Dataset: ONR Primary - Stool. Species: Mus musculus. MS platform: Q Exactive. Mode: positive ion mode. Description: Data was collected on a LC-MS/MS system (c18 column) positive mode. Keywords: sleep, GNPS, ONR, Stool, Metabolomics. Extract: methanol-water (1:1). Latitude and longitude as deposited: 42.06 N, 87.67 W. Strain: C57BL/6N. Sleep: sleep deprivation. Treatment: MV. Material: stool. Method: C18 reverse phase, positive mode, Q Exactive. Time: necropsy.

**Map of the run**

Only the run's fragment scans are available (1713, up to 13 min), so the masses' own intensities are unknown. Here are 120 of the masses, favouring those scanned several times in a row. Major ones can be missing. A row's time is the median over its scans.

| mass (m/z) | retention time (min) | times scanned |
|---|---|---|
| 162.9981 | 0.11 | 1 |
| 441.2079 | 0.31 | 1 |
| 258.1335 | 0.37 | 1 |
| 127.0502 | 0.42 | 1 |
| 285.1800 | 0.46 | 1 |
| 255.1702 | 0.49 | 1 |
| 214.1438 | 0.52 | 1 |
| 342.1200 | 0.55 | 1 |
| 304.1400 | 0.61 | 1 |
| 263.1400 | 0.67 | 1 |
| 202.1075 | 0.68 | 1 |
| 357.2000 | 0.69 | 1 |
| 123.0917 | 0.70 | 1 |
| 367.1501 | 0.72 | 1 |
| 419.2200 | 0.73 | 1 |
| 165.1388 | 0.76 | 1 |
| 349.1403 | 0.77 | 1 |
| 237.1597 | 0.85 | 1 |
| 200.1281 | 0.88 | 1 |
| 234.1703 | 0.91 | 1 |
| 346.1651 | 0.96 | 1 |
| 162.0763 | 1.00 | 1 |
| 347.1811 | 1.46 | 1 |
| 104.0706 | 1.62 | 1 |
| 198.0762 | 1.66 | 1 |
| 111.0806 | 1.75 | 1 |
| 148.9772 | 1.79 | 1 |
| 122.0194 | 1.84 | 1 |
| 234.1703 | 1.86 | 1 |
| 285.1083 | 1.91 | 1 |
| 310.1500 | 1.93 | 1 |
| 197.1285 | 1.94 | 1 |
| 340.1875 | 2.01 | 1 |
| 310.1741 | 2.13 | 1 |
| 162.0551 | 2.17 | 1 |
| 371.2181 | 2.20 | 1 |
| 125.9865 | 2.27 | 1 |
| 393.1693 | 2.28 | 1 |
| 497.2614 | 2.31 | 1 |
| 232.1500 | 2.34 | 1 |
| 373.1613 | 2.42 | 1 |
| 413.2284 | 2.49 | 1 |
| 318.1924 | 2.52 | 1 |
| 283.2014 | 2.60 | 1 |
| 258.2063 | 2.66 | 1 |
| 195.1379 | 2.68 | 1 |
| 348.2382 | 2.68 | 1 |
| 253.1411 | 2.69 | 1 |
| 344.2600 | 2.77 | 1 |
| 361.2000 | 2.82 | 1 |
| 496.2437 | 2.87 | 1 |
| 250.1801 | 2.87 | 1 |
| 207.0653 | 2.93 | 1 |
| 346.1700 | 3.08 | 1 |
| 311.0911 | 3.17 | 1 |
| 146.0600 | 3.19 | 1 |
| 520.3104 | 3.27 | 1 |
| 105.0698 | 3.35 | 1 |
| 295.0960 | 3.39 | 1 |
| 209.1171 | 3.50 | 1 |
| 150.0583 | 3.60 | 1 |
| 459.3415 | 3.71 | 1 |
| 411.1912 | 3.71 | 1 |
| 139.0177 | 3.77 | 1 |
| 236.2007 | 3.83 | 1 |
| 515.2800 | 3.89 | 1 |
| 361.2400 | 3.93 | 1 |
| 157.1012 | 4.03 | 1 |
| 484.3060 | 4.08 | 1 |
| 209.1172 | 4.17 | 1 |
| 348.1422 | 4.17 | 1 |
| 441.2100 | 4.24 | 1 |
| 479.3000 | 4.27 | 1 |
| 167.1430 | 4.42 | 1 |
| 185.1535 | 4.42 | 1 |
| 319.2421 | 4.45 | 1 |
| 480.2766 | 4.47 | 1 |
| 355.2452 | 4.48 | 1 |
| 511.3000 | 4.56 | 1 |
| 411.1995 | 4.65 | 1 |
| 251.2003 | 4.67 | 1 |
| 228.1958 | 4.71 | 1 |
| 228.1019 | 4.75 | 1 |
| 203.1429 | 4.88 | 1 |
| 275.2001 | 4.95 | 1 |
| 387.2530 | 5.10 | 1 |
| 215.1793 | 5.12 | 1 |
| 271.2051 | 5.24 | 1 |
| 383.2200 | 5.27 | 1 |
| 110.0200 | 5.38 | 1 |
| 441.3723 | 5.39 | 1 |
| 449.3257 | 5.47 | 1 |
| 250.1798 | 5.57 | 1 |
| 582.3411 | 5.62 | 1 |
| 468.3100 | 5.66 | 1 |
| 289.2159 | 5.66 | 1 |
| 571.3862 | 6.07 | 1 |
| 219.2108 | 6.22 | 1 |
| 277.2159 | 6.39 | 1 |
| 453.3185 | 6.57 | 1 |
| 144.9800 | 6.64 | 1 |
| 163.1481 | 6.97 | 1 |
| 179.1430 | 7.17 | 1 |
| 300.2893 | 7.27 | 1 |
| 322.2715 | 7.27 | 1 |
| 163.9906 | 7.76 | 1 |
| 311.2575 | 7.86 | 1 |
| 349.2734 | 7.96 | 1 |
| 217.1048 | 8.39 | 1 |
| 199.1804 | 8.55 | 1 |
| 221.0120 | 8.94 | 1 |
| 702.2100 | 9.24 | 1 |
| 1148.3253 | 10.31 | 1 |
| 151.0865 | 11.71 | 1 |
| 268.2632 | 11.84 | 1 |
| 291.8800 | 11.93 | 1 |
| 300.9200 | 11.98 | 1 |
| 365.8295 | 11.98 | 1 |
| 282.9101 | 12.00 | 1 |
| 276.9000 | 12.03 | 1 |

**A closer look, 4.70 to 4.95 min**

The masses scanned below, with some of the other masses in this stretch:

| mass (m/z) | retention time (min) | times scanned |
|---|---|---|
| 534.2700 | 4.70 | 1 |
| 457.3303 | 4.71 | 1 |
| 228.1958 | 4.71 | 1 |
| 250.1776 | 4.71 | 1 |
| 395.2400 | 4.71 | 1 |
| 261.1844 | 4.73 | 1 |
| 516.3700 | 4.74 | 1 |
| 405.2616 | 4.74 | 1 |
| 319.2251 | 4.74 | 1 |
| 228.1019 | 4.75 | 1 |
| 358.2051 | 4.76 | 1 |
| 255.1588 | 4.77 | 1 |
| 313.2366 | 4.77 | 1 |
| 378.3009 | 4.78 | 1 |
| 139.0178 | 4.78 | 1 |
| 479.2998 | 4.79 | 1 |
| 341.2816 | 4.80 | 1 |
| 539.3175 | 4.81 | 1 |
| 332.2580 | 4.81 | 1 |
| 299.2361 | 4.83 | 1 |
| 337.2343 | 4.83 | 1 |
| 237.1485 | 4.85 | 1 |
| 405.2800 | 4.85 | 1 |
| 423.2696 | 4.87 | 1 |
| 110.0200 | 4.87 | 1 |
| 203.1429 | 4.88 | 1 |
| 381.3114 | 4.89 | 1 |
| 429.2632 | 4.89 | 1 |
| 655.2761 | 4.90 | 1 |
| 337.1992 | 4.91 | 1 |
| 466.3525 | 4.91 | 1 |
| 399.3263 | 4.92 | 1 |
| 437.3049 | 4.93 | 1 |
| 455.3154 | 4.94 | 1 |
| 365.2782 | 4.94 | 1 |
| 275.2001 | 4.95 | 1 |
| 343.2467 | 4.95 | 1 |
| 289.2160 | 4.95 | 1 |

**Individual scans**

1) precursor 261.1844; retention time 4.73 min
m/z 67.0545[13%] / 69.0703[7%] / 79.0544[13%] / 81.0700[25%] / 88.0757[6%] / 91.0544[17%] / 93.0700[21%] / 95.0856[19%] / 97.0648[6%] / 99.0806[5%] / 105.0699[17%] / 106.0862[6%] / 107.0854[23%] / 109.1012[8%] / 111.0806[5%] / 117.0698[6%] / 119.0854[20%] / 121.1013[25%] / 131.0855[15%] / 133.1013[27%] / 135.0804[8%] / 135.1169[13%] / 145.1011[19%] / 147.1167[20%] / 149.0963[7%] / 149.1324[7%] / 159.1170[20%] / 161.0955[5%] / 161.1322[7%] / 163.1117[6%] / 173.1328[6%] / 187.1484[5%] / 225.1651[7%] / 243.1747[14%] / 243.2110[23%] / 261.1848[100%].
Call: The ion is C17H25O2+. Estimated probability 1.00.
Peaks:
  67.0545 C5H7+
  69.0703 C5H9+
  79.0544 C6H7+
  81.0700 C6H9+
  91.0544 C7H7+
  93.0700 C7H9+
  95.0856 C7H11+
  97.0648 C6H9O+
  99.0806 C6H11O+
  105.0699 C8H9+
  107.0854 C8H11+
  109.1012 C8H13+
  111.0806 C7H11O+
  117.0698 C9H9+
  119.0854 C9H11+
  121.1013 C9H13+
  131.0855 C10H11+
  133.1013 C10H13+
  135.0804 C9H11O+
  135.1169 C10H15+
  145.1011 C11H13+
  147.1167 C11H15+
  149.0963 C10H13O+
  149.1324 C11H17+
  159.1170 C12H15+
  161.0955 C11H13O+
  161.1322 C12H17+
  163.1117 C11H15O+ (loss of C6H10O)
  173.1328 C13H17+ (loss of C4H8O2)
  187.1484 C14H19+ (loss of C3H6O2)
  243.1747 C17H23O+ (loss of H2O)
  261.1848 precursor

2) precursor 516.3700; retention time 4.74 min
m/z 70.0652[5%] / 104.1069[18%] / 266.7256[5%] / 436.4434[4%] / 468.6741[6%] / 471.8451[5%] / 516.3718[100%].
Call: Fragments with one fitting formula: 104.1069 C5H14NO+, 70.0652 C4H8N+. Possible markers: 104.1069 (choline), 70.0652 (proline immonium). No formula scored well. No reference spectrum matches.

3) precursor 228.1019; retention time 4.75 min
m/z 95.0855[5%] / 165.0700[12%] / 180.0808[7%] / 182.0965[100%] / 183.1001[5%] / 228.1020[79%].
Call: The ion is C14H14NO2+. Estimated probability 1.00.
Peaks:
  165.0700 C13H9+ (loss of CH5NO2)
  180.0808 C13H10N+ (loss of CH4O2)
  182.0965 C13H12N+ (loss of CH2O2)
  228.1020 precursor

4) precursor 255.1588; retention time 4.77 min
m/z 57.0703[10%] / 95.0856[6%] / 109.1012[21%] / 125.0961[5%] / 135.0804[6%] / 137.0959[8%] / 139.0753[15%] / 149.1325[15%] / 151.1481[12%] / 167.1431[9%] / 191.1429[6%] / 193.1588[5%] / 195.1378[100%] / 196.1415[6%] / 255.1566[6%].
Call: Likely formula C14H22O4 ([M+H]+, ion C14H23O4+). Estimated probability 0.91.
Peaks:
  57.0703 C4H9+
  95.0856 C7H11+
  109.1012 C8H13+
  125.0961 C8H13O+
  135.0804 C9H11O+
  137.0959 C9H13O+
  139.0753 C8H11O2+
  149.1325 C11H17+
  151.1481 C11H19+
  167.1431 C11H19O+ (loss of C3H4O3)
  191.1429 C13H19O+ (loss of CH2O2 + H2O)
  193.1588 C13H21O+ (loss of CH2O3)
  195.1378 C12H19O2+ (loss of C2H4O2)
  255.1566 precursor

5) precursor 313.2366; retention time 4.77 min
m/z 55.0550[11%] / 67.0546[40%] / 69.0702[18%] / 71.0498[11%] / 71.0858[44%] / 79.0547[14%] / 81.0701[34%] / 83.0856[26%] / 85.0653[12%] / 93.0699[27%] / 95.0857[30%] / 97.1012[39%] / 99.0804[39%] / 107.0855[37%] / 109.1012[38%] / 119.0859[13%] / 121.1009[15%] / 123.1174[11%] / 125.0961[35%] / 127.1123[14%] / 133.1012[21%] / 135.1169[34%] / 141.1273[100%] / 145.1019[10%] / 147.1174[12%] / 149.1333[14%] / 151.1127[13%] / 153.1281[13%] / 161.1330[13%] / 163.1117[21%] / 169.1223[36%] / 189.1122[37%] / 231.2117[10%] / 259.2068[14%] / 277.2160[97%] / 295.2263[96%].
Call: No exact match. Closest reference: FA 18:2;O3 ([M+H-H2O]+ 311.2217), shifted by +2.0157 (+H2). (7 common, 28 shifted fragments) Ion formula C18H33O4+. The link is tentative.
Peaks:
  55.0550 C4H7+
  67.0546 C5H7+
  69.0702 C5H9+
  71.0858 C5H11+
  79.0547 C6H7+
  81.0701 C6H9+
  83.0856 C6H11+
  85.0653 C5H9O+
  93.0699 C7H9+
  95.0857 C7H11+
  97.1012 C7H13+
  99.0804 C6H11O+
  107.0855 C8H11+
  109.1012 C8H13+
  119.0859 C9H11+
  121.1009 C9H13+
  123.1174 C9H15+
  125.0961 C8H13O+
  127.1123 C8H15O+
  133.1012 C10H13+
  135.1169 C10H15+
  145.1019 C11H13+
  147.1174 C11H15+
  149.1333 C11H17+
  151.1127 C10H15O+
  153.1281 C10H17O+
  161.1330 C12H17+
  163.1117 C11H15O+
  231.2117 C17H27+
  259.2068 C18H27O+ (loss of 3 H2O)
  277.2160 C18H29O2+ (loss of 2 H2O)
  295.2263 C18H31O3+ (loss of H2O)

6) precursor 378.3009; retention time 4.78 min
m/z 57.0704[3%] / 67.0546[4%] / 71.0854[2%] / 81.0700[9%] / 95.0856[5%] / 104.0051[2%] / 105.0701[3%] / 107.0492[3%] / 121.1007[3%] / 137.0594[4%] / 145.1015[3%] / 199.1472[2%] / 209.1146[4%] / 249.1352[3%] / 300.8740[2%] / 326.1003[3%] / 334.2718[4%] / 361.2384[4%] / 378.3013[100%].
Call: Tentative composition C23H40NO3+. Estimated probability 0.75.
Peaks:
  57.0704 C4H9+
  67.0546 C5H7+
  71.0854 C5H11+
  81.0700 C6H9+
  95.0856 C7H11+
  105.0701 C8H9+
  107.0492 C7H7O+
  121.1007 C9H13+
  137.0594 C8H9O2+
  145.1015 C11H13+
  199.1472 C15H19+
  378.3013 precursor

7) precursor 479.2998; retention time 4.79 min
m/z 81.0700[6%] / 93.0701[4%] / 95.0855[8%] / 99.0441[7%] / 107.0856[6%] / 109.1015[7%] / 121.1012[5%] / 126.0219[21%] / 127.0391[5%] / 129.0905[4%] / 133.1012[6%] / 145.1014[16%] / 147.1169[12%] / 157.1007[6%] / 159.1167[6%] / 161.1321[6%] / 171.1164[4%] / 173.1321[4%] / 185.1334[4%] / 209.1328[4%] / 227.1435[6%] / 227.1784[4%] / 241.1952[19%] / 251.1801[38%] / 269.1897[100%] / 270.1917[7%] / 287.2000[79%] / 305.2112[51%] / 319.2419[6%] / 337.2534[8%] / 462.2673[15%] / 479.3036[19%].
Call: Likely formula C27H42O7 ([M+H]+, ion C27H43O7+). Estimated probability 0.97.
Peaks:
  81.0700 C6H9+
  93.0701 C7H9+
  95.0855 C7H11+
  99.0441 C5H7O2+
  107.0856 C8H11+
  109.1015 C8H13+
  121.1012 C9H13+
  127.0391 C6H7O3+
  129.0905 C7H13O2+
  133.1012 C10H13+
  145.1014 C11H13+
  147.1169 C11H15+
  157.1007 C12H13+
  159.1167 C12H15+
  161.1321 C12H17+
  171.1164 C13H15+
  173.1321 C13H17+
  185.1334 C14H17+
  209.1328 C16H17+
  227.1435 C16H19O+
  241.1952 C18H25+
  251.1801 C19H23+
  269.1897 C19H25O+
  287.2000 C19H27O2+
  305.2112 C19H29O3+
  319.2419 C24H31+
  337.2534 C24H33O+
  479.3036 precursor

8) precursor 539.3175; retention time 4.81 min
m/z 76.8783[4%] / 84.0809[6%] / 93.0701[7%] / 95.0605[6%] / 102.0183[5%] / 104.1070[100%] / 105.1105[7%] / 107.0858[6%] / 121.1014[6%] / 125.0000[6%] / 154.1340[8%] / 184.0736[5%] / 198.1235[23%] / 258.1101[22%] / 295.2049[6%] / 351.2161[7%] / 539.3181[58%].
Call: Fragments with one fitting formula: 154.1340 C8H16N3+, 121.1014 C9H13+, 107.0858 C8H11+, 104.1070 C5H14NO+, 95.0605 C5H7N2+, 93.0701 C7H9+, 84.0809 C5H10N+. Possible markers: 104.1070 (choline). No formula scored well. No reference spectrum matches.

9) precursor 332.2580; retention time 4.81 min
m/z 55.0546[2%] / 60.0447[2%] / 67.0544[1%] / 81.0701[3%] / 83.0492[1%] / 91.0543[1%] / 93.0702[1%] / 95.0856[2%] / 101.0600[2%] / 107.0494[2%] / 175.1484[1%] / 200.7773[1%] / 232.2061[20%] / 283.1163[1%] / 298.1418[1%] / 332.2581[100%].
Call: The ion is C21H34NO2+. Estimated probability 1.00.
Peaks:
  55.0546 C4H7+
  60.0447 C2H6NO+
  67.0544 C5H7+
  81.0701 C6H9+
  83.0492 C5H7O+
  91.0543 C7H7+
  93.0702 C7H9+
  95.0856 C7H11+
  101.0600 C5H9O2+
  107.0494 C7H7O+
  175.1484 C13H19+
  232.2061 C16H26N+
  332.2581 precursor
Possible structures for C21H33NO2 [M+H]+ (probability):
  CC=C(C)C(=O)OC1CC2CC(C)CC34C2CCCN3CCCC14 (in silico) (11%)
  not listed (89%)

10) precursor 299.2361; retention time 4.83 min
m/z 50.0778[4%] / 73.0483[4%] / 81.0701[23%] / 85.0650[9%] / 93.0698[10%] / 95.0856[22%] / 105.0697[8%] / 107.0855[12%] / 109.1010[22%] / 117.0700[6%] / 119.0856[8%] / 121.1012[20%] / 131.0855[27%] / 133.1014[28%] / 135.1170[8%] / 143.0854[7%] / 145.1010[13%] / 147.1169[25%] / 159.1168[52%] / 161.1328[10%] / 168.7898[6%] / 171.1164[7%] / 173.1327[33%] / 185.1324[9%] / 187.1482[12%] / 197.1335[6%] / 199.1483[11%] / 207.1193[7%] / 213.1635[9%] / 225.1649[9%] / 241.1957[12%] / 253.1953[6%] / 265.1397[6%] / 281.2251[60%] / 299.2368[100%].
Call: The ion is C21H31O+. Estimated probability 1.00.
Peaks:
  81.0701 C6H9+
  85.0650 C5H9O+
  93.0698 C7H9+
  95.0856 C7H11+
  105.0697 C8H9+
  107.0855 C8H11+
  109.1010 C8H13+
  117.0700 C9H9+
  119.0856 C9H11+
  121.1012 C9H13+
  131.0855 C10H11+
  133.1014 C10H13+
  135.1170 C10H15+
  143.0854 C11H11+
  145.1010 C11H13+
  147.1169 C11H15+
  159.1168 C12H15+
  161.1328 C12H17+
  171.1164 C13H15+
  173.1327 C13H17+
  185.1324 C14H17+
  187.1482 C14H19+
  197.1335 C15H17+
  199.1483 C15H19+
  213.1635 C16H21+ (loss of C5H10O)
  225.1649 C17H21+ (loss of C4H10O)
  241.1957 C18H25+ (loss of C3H6O)
  253.1953 C19H25+ (loss of C2H6O)
  299.2368 precursor
Possible structures for C21H32O2 [M+H-H2O]+ (probability):
  5beta-pregnan-3,20-dione, CC(=O)C1CCC2C3CCC4CC(=O)CCC4(C)C3CCC12C (29%)
  C=C1CCC2C3CCC4CC(C)(O)CCC4(C=O)C3CCC12C (4%)
  not listed (67%)

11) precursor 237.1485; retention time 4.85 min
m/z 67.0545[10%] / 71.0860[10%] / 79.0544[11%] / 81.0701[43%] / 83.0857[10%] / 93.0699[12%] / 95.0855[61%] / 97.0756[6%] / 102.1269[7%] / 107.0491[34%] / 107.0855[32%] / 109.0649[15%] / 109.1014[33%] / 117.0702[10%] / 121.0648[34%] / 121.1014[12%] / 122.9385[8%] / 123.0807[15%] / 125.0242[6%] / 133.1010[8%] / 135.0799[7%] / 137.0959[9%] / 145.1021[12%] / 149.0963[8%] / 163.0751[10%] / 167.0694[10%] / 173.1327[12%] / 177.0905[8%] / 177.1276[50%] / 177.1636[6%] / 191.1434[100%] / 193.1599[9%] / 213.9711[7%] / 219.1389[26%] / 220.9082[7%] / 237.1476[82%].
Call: The ion is C14H21O3+. Estimated probability 1.00.
Peaks:
  67.0545 C5H7+
  71.0860 C5H11+
  79.0544 C6H7+
  81.0701 C6H9+
  83.0857 C6H11+
  93.0699 C7H9+
  95.0855 C7H11+
  107.0491 C7H7O+
  107.0855 C8H11+
  109.0649 C7H9O+
  109.1014 C8H13+
  117.0702 C9H9+
  121.0648 C8H9O+
  121.1014 C9H13+
  123.0807 C8H11O+
  125.0242 C6H5O3+
  133.1010 C10H13+
  135.0799 C9H11O+
  137.0959 C9H13O+
  145.1021 C11H13+ (loss of C3H8O3)
  149.0963 C10H13O+ (loss of C4H8O2)
  163.0751 C10H11O2+ (loss of C4H10O)
  167.0694 C9H11O3+ (loss of C5H10)
  173.1327 C13H17+ (loss of CH2O2 + H2O)
  177.0905 C11H13O2+ (loss of C3H8O)
  177.1276 C12H17O+ (loss of C2H4O2)
  191.1434 C13H19O+ (loss of CH2O2)
  219.1389 C14H19O2+ (loss of H2O)
  237.1476 precursor

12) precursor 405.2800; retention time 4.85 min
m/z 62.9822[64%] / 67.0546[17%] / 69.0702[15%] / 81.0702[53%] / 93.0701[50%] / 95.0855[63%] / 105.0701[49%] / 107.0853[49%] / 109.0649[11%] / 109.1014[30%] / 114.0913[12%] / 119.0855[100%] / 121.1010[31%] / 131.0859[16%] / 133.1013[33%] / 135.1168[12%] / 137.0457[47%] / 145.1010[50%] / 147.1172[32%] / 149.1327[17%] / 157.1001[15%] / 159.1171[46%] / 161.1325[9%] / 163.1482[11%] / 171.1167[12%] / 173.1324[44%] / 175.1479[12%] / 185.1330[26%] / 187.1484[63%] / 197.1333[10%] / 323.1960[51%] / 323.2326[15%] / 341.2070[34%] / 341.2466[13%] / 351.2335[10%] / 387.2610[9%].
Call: Tentative composition C28H37O2+. Another ion of the same compound would help confirm this. Estimated probability 0.62.
Peaks:
  67.0546 C5H7+
  69.0702 C5H9+
  81.0702 C6H9+
  93.0701 C7H9+
  95.0855 C7H11+
  105.0701 C8H9+
  107.0853 C8H11+
  109.0649 C7H9O+
  109.1014 C8H13+
  119.0855 C9H11+
  121.1010 C9H13+
  131.0859 C10H11+
  133.1013 C10H13+
  135.1168 C10H15+
  145.1010 C11H13+
  147.1172 C11H15+
  149.1327 C11H17+
  159.1171 C12H15+
  161.1325 C12H17+
  163.1482 C12H19+
  171.1167 C13H15+
  173.1324 C13H17+
  175.1479 C13H19+
  185.1330 C14H17+
  187.1484 C14H19+
  197.1333 C15H17+
  341.2466 C23H33O2+ (loss of C5H4)
  351.2335 C24H31O2+ (loss of C4H6)

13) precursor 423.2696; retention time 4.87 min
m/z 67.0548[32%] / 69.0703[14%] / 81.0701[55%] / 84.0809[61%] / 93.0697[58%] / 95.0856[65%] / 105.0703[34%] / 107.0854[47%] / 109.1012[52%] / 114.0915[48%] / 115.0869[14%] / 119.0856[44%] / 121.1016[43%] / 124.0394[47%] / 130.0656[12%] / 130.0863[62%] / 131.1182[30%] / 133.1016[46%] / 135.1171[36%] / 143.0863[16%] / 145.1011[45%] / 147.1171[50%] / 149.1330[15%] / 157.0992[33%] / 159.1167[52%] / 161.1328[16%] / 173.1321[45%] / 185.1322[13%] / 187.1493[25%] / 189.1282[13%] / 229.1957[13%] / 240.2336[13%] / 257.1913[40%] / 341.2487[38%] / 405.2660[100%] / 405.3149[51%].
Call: Fragments with one fitting formula: 173.1321 C13H17+, 161.1328 C12H17+, 159.1167 C12H15+, 149.1330 C11H17+, 147.1171 C11H15+, 145.1011 C11H13+, 143.0863 C11H11+, 135.1171 C10H15+, 133.1016 C10H13+, 131.1182 C6H15N2O+, 130.0863 C6H12NO2+, 130.0656 C9H8N+, 124.0394 C6H6NO2+, 121.1016 C9H13+, 119.0856 C9H11+, 115.0869 C5H11N2O+, 114.0915 C6H12NO+, 109.1012 C8H13+, 107.0854 C8H11+, 105.0703 C8H9+, 95.0856 C7H11+, 93.0697 C7H9+, 84.0809 C5H10N+, 81.0701 C6H9+, 69.0703 C5H9+, 67.0548 C5H7+. Possible markers: 84.0809 (lysine or pipecolate immonium). No formula scored well. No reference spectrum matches.

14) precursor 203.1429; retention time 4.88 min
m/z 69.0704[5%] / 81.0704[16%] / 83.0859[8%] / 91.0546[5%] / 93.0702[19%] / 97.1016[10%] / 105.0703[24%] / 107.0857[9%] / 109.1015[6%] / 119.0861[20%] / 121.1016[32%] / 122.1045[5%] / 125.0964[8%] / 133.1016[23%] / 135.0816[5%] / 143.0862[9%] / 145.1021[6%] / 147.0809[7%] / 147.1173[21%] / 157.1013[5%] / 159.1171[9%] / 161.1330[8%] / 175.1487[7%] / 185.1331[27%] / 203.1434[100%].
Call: The ion is C14H19O+. Estimated probability 1.00.
Peaks:
  69.0704 C5H9+
  81.0704 C6H9+
  83.0859 C6H11+
  91.0546 C7H7+
  93.0702 C7H9+
  97.1016 C7H13+
  105.0703 C8H9+ (loss of C6H10O)
  107.0857 C8H11+ (loss of C6H8O)
  109.1015 C8H13+ (loss of C6H6O)
  119.0861 C9H11+ (loss of C5H8O)
  121.1016 C9H13+ (loss of C5H6O)
  125.0964 C8H13O+ (loss of C6H6)
  133.1016 C10H13+ (loss of C4H6O)
  143.0862 C11H11+ (loss of C3H8O)
  145.1021 C11H13+ (loss of C3H6O)
  147.0809 C10H11O+ (loss of C4H8)
  147.1173 C11H15+ (loss of C3H4O)
  157.1013 C12H13+ (loss of C2H6O)
  159.1171 C12H15+ (loss of C2H4O)
  161.1330 C12H17+ (loss of C2H2O)
  175.1487 C13H19+ (loss of CO)
  185.1331 C14H17+ (loss of H2O)
  203.1434 precursor

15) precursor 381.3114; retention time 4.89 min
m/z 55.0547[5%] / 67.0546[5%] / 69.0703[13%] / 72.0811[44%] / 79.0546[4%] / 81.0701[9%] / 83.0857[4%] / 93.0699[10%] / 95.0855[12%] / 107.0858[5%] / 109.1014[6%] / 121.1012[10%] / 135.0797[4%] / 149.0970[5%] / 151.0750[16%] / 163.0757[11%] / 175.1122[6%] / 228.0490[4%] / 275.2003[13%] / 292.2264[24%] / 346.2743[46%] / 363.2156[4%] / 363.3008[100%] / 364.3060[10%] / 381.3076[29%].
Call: The ion is C22H41N2O3+. Estimated probability 0.99.
Peaks:
  55.0547 C4H7+
  67.0546 C5H7+
  69.0703 C5H9+
  72.0811 C4H10N+
  79.0546 C6H7+
  81.0701 C6H9+
  83.0857 C6H11+
  93.0699 C7H9+
  95.0855 C7H11+
  107.0858 C8H11+
  109.1014 C8H13+
  121.1012 C9H13+
  135.0797 C9H11O+
  149.0970 C10H13O+
  151.0750 C9H11O2+
  163.0757 C10H11O2+
  175.1122 C12H15O+
  292.2264 C18H30NO2+ (loss of C4H11NO)
  346.2743 C22H36NO2+ (loss of H2O + NH3)
  363.3008 C22H39N2O2+ (loss of H2O)
  381.3076 precursor

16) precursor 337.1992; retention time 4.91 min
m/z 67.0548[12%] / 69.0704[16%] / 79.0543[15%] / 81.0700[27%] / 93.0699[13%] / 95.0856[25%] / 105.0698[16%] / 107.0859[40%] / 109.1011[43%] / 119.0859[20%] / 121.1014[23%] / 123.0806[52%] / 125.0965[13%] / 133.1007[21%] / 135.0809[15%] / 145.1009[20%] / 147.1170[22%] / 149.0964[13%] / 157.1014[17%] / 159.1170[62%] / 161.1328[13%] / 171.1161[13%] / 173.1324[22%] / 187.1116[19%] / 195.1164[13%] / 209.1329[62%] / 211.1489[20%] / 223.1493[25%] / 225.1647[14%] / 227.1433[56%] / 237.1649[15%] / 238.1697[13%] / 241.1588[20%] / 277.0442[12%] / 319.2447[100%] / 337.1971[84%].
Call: Tentative composition C19H29O5+. Another ion of the same compound would help confirm this. Estimated probability 0.54.
Peaks:
  67.0548 C5H7+
  69.0704 C5H9+
  79.0543 C6H7+
  81.0700 C6H9+
  93.0699 C7H9+
  95.0856 C7H11+
  105.0698 C8H9+
  107.0859 C8H11+
  109.1011 C8H13+
  119.0859 C9H11+
  121.1014 C9H13+
  123.0806 C8H11O+
  125.0965 C8H13O+
  133.1007 C10H13+
  135.0809 C9H11O+
  145.1009 C11H13+
  147.1170 C11H15+
  149.0964 C10H13O+
  157.1014 C12H13+
  159.1170 C12H15+
  161.1328 C12H17+
  171.1161 C13H15+
  173.1324 C13H17+
  187.1116 C13H15O+
  209.1329 C16H17+
  211.1489 C16H19+
  225.1647 C17H21+
  227.1433 C16H19O+
  237.1649 C18H21+
  241.1588 C17H21O+
  337.1971 precursor

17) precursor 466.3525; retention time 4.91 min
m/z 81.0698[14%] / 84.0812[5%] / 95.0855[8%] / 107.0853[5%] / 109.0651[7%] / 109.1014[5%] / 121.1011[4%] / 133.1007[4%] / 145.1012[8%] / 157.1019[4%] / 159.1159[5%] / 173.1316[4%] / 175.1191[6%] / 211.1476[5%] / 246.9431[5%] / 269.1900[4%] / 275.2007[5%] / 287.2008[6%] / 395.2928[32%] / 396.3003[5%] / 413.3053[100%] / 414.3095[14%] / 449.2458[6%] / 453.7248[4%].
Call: Likely formula C27H44O5 ([M+NH4]+, ion C27H48NO5+). Estimated probability 0.90. Likely class: Steroids and steroid derivatives.
Peaks:
  81.0698 C6H9+
  95.0855 C7H11+
  107.0853 C8H11+
  109.0651 C7H9O+
  109.1014 C8H13+
  121.1011 C9H13+
  133.1007 C10H13+
  145.1012 C11H13+
  157.1019 C12H13+
  159.1159 C12H15+
  173.1316 C13H17+
  211.1476 C16H19+
  275.2007 C18H27O2+
  395.2928 C27H39O2+
  413.3053 C27H41O3+ (loss of 2 H2O + NH3)
Possible structures for C27H44O5 [M+NH4]+ (probability):
  CC(CCC(O)C(C)C(=O)O)C1CCC2C3C(O)C=C4CC(O)CCC4(C)C3CCC12C (12%)
  7beta,12alpha-Dihydroxy-3-oxo-5beta-cholestan-26-oic acid, CC(CCCC(C)C1CCC2C3C(O)CC4CC(=O)CCC4(C)C3CC(O)C12C)C(=O)O (7%)
  C=CCC1C(O)C2C(CC(O)C3(C)C(C(C)CCC(=O)O)CCC23)C2(C)CCC(O)CC12 (4%)
  not listed (77%)

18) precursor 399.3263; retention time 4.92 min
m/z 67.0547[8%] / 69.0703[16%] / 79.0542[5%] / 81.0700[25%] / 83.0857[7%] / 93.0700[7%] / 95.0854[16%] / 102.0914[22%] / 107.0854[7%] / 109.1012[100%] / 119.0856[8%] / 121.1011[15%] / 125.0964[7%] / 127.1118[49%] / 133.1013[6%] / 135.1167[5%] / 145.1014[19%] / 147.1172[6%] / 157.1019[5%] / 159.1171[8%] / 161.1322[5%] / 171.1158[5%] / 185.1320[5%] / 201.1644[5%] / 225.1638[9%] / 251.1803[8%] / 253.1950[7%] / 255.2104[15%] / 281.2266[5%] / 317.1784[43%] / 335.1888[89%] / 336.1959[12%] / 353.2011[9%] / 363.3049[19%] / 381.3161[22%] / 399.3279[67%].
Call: The ion is C27H43O2+. Estimated probability 0.99.
Peaks:
  67.0547 C5H7+
  69.0703 C5H9+
  79.0542 C6H7+
  81.0700 C6H9+
  83.0857 C6H11+
  93.0700 C7H9+
  95.0854 C7H11+
  107.0854 C8H11+
  109.1012 C8H13+
  119.0856 C9H11+
  121.1011 C9H13+
  125.0964 C8H13O+
  127.1118 C8H15O+
  133.1013 C10H13+
  135.1167 C10H15+
  145.1014 C11H13+
  147.1172 C11H15+
  157.1019 C12H13+
  159.1171 C12H15+
  161.1322 C12H17+
  185.1320 C14H17+
  201.1644 C15H21+
  225.1638 C17H21+
  253.1950 C19H25+
  255.2104 C19H27+
  281.2266 C21H29+
  363.3049 C27H39+ (loss of 2 H2O)
  381.3161 C27H41O+ (loss of H2O)
  399.3279 precursor
Possible structures (probability):
  CC(CCC1OC1(C)C)C1CCC2C3=CC=C4CC(O)CCC4(C)C3CCC21C as [M+H]+ (6%)
  CC(C)CCC(O)C(C)(O)C1CCC2C3=CC=C4CC(O)CCC4(C)C3CCC21C as [M+H-H2O]+ (5%)
  not listed (89%)

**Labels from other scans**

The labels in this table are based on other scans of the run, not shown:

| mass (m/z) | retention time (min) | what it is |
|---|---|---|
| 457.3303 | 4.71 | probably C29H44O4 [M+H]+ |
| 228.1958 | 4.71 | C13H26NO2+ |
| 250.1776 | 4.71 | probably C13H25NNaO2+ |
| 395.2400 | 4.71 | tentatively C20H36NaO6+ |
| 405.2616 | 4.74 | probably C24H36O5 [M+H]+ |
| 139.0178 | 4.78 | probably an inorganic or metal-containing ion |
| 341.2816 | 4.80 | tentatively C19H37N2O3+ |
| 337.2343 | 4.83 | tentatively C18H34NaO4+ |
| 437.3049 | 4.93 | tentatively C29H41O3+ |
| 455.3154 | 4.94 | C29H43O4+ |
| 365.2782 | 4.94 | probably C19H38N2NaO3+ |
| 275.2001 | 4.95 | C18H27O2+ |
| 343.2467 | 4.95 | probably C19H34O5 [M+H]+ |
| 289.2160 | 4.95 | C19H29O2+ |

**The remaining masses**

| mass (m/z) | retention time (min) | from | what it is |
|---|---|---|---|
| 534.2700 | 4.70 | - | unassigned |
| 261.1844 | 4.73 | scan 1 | C17H25O2+ |
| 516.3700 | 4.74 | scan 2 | unassigned |
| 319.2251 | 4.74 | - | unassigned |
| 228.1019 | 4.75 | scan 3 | C14H14NO2+ |
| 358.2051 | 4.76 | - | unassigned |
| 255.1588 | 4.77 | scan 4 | probably C14H22O4 [M+H]+ |
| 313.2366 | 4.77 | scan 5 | C18H33O4+ |
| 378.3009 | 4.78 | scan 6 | tentatively C23H40NO3+ |
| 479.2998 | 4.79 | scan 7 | probably C27H42O7 [M+H]+ |
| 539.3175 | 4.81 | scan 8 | unassigned |
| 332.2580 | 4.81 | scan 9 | C21H34NO2+ |
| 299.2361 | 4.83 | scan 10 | C21H31O+ |
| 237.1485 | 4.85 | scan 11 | C14H21O3+ |
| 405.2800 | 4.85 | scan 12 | tentatively C28H37O2+ |
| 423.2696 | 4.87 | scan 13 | unassigned |
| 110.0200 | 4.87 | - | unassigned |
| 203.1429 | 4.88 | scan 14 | C14H19O+ |
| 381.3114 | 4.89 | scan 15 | C22H41N2O3+ |
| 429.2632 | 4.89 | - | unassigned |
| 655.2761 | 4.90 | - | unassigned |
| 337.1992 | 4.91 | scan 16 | tentatively C19H29O5+ |
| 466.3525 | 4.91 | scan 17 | probably C27H44O5 [M+NH4]+ |
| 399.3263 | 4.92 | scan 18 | C27H43O2+ |